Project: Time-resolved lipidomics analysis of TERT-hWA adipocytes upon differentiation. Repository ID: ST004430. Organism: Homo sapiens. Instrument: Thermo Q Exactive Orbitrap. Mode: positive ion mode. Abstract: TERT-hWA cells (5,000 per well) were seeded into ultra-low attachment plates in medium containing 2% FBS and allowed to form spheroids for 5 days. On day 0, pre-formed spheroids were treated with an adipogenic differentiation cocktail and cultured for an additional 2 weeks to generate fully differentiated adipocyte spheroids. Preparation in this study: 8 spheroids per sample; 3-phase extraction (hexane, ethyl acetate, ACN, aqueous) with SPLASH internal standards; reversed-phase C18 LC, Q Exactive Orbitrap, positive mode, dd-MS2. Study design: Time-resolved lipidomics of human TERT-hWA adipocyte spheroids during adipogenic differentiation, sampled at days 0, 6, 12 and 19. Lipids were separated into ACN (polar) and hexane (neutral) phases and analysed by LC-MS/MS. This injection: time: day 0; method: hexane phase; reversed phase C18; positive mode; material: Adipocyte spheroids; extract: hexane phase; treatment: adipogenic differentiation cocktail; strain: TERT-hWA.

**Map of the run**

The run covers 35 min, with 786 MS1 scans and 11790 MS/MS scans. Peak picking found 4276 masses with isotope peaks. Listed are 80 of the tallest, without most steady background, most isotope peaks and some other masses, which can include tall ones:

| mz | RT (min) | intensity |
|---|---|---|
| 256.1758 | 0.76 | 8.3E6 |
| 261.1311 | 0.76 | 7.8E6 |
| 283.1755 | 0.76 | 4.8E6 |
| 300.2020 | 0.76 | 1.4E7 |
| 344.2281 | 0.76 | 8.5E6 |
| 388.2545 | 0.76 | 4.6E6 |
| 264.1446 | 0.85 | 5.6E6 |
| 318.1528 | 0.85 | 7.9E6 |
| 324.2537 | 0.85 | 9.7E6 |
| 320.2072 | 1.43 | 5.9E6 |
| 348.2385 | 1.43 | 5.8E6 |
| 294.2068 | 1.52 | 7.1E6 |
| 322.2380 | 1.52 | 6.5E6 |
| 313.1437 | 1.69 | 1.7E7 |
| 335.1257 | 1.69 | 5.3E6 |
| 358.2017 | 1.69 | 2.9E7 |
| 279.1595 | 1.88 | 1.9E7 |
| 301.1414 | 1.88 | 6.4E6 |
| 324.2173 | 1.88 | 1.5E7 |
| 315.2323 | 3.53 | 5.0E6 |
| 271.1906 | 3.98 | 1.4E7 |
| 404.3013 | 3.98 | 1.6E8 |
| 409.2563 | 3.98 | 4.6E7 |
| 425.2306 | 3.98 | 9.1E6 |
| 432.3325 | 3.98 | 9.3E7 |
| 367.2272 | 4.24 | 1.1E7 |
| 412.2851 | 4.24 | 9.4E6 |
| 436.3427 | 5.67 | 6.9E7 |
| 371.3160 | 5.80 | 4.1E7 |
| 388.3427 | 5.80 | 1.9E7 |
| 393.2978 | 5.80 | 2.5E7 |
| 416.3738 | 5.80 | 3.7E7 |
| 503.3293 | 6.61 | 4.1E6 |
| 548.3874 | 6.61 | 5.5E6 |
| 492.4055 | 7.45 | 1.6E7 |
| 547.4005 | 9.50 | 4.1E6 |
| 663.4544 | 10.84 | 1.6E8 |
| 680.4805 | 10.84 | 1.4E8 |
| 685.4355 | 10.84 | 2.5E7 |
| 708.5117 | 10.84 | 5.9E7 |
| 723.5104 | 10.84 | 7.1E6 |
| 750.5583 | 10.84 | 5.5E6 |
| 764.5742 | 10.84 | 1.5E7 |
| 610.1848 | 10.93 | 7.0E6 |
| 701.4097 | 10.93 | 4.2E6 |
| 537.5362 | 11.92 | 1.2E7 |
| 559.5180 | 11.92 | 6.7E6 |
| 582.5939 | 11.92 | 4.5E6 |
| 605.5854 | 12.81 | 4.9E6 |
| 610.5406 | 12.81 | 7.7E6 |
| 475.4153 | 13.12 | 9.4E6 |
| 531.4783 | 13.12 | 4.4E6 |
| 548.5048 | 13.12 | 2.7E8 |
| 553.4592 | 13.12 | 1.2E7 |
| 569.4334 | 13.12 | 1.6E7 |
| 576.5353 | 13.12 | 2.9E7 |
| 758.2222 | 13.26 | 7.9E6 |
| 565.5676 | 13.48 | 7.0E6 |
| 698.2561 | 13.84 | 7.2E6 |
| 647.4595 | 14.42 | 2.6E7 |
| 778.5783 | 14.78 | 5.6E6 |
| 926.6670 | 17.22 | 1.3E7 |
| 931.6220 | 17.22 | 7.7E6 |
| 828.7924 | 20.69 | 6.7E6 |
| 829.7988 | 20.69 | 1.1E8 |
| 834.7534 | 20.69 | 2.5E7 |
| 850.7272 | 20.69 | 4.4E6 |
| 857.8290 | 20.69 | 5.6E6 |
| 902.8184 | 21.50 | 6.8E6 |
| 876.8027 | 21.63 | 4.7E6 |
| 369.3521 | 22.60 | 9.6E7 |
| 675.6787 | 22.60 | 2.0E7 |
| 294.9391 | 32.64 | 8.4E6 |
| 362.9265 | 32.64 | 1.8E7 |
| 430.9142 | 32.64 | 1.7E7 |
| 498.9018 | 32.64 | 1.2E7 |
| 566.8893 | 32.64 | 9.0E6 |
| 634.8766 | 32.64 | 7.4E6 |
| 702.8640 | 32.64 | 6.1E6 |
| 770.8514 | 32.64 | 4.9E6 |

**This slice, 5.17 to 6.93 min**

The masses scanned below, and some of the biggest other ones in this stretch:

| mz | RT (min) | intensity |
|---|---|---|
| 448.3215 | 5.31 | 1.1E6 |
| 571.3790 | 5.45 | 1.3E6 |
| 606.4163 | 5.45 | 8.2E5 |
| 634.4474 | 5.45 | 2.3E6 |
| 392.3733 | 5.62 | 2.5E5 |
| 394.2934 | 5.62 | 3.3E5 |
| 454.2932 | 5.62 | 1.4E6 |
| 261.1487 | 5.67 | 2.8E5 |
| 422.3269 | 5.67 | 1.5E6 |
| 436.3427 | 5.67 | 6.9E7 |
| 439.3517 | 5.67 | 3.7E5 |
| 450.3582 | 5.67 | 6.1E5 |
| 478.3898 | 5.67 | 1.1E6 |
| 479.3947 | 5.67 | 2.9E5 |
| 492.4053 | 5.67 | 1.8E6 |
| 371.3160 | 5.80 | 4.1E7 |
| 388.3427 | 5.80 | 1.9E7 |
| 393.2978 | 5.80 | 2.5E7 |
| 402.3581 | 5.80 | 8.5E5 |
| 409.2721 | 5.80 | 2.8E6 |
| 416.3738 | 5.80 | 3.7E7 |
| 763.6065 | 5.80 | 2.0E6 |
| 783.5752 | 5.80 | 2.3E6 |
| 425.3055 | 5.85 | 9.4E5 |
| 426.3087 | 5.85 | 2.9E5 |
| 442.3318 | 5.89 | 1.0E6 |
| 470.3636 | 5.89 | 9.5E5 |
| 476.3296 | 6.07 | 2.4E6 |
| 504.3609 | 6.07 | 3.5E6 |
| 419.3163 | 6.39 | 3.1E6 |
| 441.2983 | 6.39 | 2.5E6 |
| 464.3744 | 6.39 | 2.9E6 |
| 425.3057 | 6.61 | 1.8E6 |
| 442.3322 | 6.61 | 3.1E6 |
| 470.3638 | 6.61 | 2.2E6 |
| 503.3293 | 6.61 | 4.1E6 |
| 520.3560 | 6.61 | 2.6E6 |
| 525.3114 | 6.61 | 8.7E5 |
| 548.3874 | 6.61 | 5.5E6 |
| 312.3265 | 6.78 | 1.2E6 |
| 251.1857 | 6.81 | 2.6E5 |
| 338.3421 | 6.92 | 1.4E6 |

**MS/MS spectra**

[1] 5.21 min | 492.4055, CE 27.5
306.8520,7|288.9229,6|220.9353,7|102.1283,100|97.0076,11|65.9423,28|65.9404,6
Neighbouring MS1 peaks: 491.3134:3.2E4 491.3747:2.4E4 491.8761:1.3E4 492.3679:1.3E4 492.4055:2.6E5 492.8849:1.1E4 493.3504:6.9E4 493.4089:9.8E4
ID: Best ion formula, uncertain: C30H54NO4+.
Peaks:
  102.1283 C6H16N+

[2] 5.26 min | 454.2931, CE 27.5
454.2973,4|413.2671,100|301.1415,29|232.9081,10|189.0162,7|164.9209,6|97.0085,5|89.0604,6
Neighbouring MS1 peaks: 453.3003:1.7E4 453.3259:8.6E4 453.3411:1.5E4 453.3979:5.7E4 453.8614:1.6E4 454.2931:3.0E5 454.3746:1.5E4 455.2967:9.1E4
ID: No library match. Formula candidates: C21H45NO7P+, score 0.70. The first would be C21H44NO7P as [M+H]+. If C21H45NO7P+: peaks explained: 413.2671 C19H42O7P+, 301.1415 C11H26O7P+, 189.0162 C3H10O7P+, 89.0604 C4H9O2+.

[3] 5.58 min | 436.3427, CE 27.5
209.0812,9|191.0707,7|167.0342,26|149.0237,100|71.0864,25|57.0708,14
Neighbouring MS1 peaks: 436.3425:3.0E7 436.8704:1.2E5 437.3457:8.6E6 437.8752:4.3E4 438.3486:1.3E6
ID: Ion C26H46NO4+, likely [M+NH4]+ of C26H42O4; structure open. Likely class: Benzene and substituted derivatives.
Peaks:
  209.0812 C11H13O4+
  191.0707 C11H11O3+
  167.0342 C8H7O4+
  149.0237 C8H5O3+
  71.0864 C5H11+
  57.0708 C4H9+
Structure candidates for C26H42O4 [M+NH4]+, most likely first:
  Dinonyl phthalate, CCCCCCCCCOC(=O)c1ccccc1C(=O)OCCCCCCCCC (0.11)
  Octyl decyl phthalate, CCCCCCCCCCOC(=O)c1ccccc1C(=O)OCCCCCCCC (0.05)
  1-O-heptyl 2-O-undecyl benzene-1,2-dicarboxylate, CCCCCCCCCCCOC(=O)c1ccccc1C(=O)OCCCCCCC (0.04)
  bis(2-ethylheptyl) benzene-1,2-dicarboxylate, CCCCCC(CC)COC(=O)c1ccccc1C(=O)OCC(CC)CCCCC (0.03)
  other (0.77)

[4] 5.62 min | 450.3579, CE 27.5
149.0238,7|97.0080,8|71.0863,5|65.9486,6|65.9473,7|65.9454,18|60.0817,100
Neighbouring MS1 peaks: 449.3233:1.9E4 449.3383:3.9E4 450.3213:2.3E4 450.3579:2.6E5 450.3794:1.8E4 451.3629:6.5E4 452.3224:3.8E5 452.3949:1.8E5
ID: Best ion formula, uncertain: C27H48NO4+. A better scan would help confirm this.
Peaks:
  149.0238 C8H5O3+
  71.0863 C5H11+
  60.0817 C3H10N+

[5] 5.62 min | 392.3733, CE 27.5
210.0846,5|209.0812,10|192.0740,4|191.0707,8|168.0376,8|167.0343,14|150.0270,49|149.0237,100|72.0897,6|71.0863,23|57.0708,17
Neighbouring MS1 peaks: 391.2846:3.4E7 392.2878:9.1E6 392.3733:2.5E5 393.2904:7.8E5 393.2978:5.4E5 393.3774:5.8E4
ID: Best ion formula, uncertain: C22H50NO4+. The spectrum may be mixed.

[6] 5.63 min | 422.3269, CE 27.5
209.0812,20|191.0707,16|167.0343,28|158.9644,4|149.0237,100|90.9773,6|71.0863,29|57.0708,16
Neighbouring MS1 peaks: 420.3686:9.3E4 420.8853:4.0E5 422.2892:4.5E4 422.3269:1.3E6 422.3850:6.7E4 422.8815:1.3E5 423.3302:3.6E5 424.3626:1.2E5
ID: Ion C25H44NO4+, likely [M+NH4]+ of C25H40O4; structure open. Likely class: Benzene and substituted derivatives.
Peaks:
  209.0812 C11H13O4+
  191.0707 C11H11O3+
  167.0343 C8H7O4+
  149.0237 C8H5O3+
  71.0863 C5H11+
  57.0708 C4H9+
Structure candidates for C25H40O4 [M+NH4]+, most likely first:
  1-O-propyl 4-O-tetradecyl benzene-1,4-dicarboxylate, CCCCCCCCCCCCCCOC(=O)c1ccc(C(=O)OCCC)cc1 (0.19)
  other (0.81)

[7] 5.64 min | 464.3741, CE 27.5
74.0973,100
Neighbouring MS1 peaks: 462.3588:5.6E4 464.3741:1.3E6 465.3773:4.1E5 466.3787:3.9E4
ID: Best ion formula, uncertain: C28H50NO4+.
Peaks:
  74.0973 C4H12N+

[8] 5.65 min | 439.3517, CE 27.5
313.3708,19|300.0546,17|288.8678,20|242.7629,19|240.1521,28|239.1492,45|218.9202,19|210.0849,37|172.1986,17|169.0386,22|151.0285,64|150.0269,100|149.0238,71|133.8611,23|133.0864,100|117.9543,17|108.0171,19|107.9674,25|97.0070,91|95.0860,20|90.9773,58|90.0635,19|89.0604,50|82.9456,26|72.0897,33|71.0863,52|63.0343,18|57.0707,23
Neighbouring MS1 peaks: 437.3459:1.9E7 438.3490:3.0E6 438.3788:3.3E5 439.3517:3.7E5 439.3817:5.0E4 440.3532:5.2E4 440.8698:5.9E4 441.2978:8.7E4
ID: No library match. No formula scored well. Low-mass fragments fit 133.0864 C6H13O3+, 95.0860 C7H11+, 89.0604 C4H9O2+. Possible markers: 133.0864 (polyethylene glycol unit), 89.0604 (polyethylene glycol unit).

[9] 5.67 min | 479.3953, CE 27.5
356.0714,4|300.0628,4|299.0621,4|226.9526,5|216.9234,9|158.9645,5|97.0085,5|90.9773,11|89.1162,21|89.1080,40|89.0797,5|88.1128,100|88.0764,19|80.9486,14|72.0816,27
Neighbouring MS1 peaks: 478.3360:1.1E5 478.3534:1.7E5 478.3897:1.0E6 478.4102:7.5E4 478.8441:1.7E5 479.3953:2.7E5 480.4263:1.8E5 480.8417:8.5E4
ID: Best ion formula, uncertain: C26H55O7+. This ion alone may not settle the call. Some main peaks are unassigned, so the spectrum may be mixed.

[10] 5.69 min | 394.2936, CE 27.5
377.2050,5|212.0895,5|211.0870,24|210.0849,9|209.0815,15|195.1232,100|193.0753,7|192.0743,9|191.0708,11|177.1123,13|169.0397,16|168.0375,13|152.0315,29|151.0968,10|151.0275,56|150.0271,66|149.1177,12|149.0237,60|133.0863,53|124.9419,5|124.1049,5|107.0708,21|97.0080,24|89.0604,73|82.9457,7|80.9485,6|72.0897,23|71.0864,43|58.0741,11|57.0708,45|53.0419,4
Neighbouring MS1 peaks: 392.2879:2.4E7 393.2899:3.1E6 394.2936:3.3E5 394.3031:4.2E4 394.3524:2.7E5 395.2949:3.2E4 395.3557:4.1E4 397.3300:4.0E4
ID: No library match. No formula scored well. Low-mass fragments fit 151.0968 C6H15O4+, 149.1177 C7H17O3+, 133.0863 C6H13O3+, 107.0708 C4H11O3+. Possible markers: 133.0863 (polyethylene glycol unit).

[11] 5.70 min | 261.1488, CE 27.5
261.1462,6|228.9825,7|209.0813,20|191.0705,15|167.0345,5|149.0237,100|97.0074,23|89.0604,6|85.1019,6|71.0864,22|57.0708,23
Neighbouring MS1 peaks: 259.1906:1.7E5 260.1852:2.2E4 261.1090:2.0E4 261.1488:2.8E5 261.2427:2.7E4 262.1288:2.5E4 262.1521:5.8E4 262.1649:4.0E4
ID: [M+H-H2O]+ of C16H22O4; a weak lead is Dibutyl phthalate, CCCCOC(=O)c1ccccc1C(=O)OCCCC or something close to it. Likely class: Benzene and substituted derivatives.
Peaks:
  261.1462 C16H21O3+ (precursor)
  191.0705 C11H11O3+ (C5H10 lost)
  149.0237 C8H5O3+
  85.1019 C6H13+
  71.0864 C5H11+
  57.0708 C4H9+

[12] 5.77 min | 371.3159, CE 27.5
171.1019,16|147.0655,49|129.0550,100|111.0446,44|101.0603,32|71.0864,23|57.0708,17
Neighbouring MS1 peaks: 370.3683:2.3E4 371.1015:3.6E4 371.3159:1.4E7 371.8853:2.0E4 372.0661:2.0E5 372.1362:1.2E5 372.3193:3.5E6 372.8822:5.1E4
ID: [M+H]+, C22H42O4, CCCCC(CC)COC(=O)CCCCC(=O)OCC(CC)CCCC, Di(2-ethylhexyl) adipate [level 2]. Belongs to Lipids and lipid-like molecules > Fatty Acyls.
Peaks:
  147.0655 C6H11O4+
  129.0550 C6H9O3+
  111.0446 C6H7O2+
  101.0603 C5H9O2+
  71.0864 C5H11+
  57.0708 C4H9+ from *CCCC

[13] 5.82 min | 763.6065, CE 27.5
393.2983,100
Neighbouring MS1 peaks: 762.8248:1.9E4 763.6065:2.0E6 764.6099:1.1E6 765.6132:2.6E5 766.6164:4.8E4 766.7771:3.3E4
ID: Comes out with scan 12, and the two masses fit one molecule, C22H42O4, as [M+H]+ there and [2M+Na]+ here. That would make the ion C44H84NaO8+.
Peaks:
  393.2983 C22H42NaO4+

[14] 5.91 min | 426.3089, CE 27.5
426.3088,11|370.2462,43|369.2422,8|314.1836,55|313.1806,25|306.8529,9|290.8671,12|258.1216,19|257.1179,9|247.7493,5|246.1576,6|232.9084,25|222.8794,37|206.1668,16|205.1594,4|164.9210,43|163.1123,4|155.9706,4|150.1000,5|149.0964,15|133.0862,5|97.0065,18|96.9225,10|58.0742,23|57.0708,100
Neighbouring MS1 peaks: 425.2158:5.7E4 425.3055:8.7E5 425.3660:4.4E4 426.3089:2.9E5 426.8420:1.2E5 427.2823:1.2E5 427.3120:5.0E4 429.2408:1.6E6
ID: Best ion formula, uncertain: C28H41O3+. What was isolated is the M+1 isotope of that ion.

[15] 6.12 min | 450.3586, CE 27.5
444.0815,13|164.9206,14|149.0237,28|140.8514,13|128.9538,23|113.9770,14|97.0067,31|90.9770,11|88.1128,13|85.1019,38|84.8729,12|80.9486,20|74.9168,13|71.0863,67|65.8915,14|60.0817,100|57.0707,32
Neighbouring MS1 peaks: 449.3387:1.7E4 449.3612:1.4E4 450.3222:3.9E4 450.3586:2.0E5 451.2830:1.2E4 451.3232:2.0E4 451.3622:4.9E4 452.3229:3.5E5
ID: Best ion formula, uncertain: C27H48NO4+. A better scan would help confirm this.
Peaks:
  149.0237 C8H5O3+
  85.1019 C6H13+
  71.0863 C5H11+
  57.0707 C4H9+

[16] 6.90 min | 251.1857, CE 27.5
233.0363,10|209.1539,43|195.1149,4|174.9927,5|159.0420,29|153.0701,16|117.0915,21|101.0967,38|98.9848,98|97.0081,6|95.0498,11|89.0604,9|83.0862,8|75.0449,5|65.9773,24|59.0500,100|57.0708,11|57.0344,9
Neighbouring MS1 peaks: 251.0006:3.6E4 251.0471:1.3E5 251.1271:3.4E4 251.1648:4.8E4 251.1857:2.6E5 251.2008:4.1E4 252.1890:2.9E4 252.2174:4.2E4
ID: Ion C12H27O5+, likely [M+H]+ of C12H26O5; structure open. The spectrum may be mixed.

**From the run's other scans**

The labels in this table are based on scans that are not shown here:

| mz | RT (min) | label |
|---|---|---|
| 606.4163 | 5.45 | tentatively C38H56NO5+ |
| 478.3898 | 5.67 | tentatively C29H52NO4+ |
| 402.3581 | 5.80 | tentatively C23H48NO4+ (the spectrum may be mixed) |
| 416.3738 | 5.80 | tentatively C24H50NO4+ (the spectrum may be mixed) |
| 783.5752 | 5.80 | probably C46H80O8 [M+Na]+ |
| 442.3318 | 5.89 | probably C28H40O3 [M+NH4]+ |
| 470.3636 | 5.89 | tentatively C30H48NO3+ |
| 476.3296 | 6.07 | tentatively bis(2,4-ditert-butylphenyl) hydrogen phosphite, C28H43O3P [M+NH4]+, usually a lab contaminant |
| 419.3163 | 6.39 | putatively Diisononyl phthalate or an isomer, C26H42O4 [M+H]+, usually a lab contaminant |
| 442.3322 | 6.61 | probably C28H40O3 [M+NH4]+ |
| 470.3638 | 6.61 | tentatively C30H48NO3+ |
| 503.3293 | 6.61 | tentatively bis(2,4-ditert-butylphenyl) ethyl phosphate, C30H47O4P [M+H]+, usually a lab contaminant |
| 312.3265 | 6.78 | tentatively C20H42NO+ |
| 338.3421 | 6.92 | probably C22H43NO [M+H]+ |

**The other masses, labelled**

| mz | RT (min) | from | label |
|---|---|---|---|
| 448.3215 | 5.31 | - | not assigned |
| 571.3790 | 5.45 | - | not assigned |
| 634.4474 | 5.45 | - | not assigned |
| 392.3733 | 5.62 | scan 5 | tentatively C22H50NO4+ (the spectrum may be mixed) |
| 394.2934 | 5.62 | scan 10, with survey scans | probably an isotope peak of 391.2847 |
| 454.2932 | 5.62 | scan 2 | not assigned |
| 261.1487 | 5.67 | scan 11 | tentatively Dibutyl phthalate or an isomer, C16H22O4 [M+H-H2O]+, usually a lab contaminant |
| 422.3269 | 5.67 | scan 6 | probably C25H40O4 [M+NH4]+ |
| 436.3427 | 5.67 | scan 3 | probably C26H42O4 [M+NH4]+ |
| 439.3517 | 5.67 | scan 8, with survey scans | probably an isotope peak of 436.3427 |
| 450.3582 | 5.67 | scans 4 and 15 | tentatively C27H48NO4+ |
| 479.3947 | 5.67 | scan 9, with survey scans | probably an isotope peak of 478.3898, and not the ion that its scan alone suggests |
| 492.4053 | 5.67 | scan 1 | tentatively C30H54NO4+ |
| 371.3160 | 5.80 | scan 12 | putatively Di(2-ethylhexyl) adipate, C22H42O4 [M+H]+, usually a lab contaminant |
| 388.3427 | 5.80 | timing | probably [M+NH4]+ of the molecule that gives 371.3160 (putatively Di(2-ethylhexyl) adipate), usually a lab contaminant |
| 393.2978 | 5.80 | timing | probably [M+Na]+ of the molecule that gives 371.3160 (putatively Di(2-ethylhexyl) adipate), usually a lab contaminant |
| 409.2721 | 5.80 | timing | probably [M+K]+ of the molecule that gives 371.3160 (putatively Di(2-ethylhexyl) adipate), usually a lab contaminant |
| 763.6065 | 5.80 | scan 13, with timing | probably [2M+Na]+ of the molecule that gives 371.3160 (putatively Di(2-ethylhexyl) adipate), usually a lab contaminant |
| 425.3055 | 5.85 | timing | probably [M+H]+ of the molecule that gives 442.3318 (C28H40O3) |
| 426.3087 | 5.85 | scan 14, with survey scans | probably an isotope peak of 425.3055 |
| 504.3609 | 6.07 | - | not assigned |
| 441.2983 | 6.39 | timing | probably [M+Na]+ of the molecule that gives 419.3163 (putatively Diisononyl phthalate or an isomer), usually a lab contaminant |
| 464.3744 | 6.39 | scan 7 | tentatively C28H50NO4+ |
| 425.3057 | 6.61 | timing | probably [M+H]+ of the molecule that gives 442.3322 (C28H40O3) |
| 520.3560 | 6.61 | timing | probably [M+NH4]+ of the molecule that gives 503.3293 (tentatively bis(2,4-ditert-butylphenyl) ethyl phosphate), usually a lab contaminant |
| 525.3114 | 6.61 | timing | probably [M+Na]+ of the molecule that gives 503.3293 (tentatively bis(2,4-ditert-butylphenyl) ethyl phosphate), usually a lab contaminant |
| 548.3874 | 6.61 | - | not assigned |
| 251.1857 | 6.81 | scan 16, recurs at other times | probably C12H26O5 [M+H]+ (the spectrum may be mixed) (perhaps background, or a peak's tail) |

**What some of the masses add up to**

- At 5.80 min, 5 masses probably come from one molecule, putatively Di(2-ethylhexyl) adipate (C22H42O4), usually a lab contaminant: 371.3160 [M+H]+, 393.2978 [M+Na]+, 388.3427 [M+NH4]+, 409.2721 [M+K]+ and 763.6065 [2M+Na]+.
- At 5.89 min, 2 masses probably come from one molecule, C28H40O3: 442.3318 [M+NH4]+ and 425.3055 [M+H]+.
- At 6.39 min, 2 masses probably come from one molecule, putatively Diisononyl phthalate or an isomer (C26H42O4), usually a lab contaminant: 419.3163 [M+H]+ and 441.2983 [M+Na]+.
- At 6.61 min, 3 masses probably come from one molecule, tentatively bis(2,4-ditert-butylphenyl) ethyl phosphate (C30H47O4P), usually a lab contaminant: 503.3293 [M+H]+, 525.3114 [M+Na]+ and 520.3560 [M+NH4]+.
- At 6.61 min, 2 masses probably come from one molecule, C28H40O3: 442.3322 [M+NH4]+ and 425.3057 [M+H]+.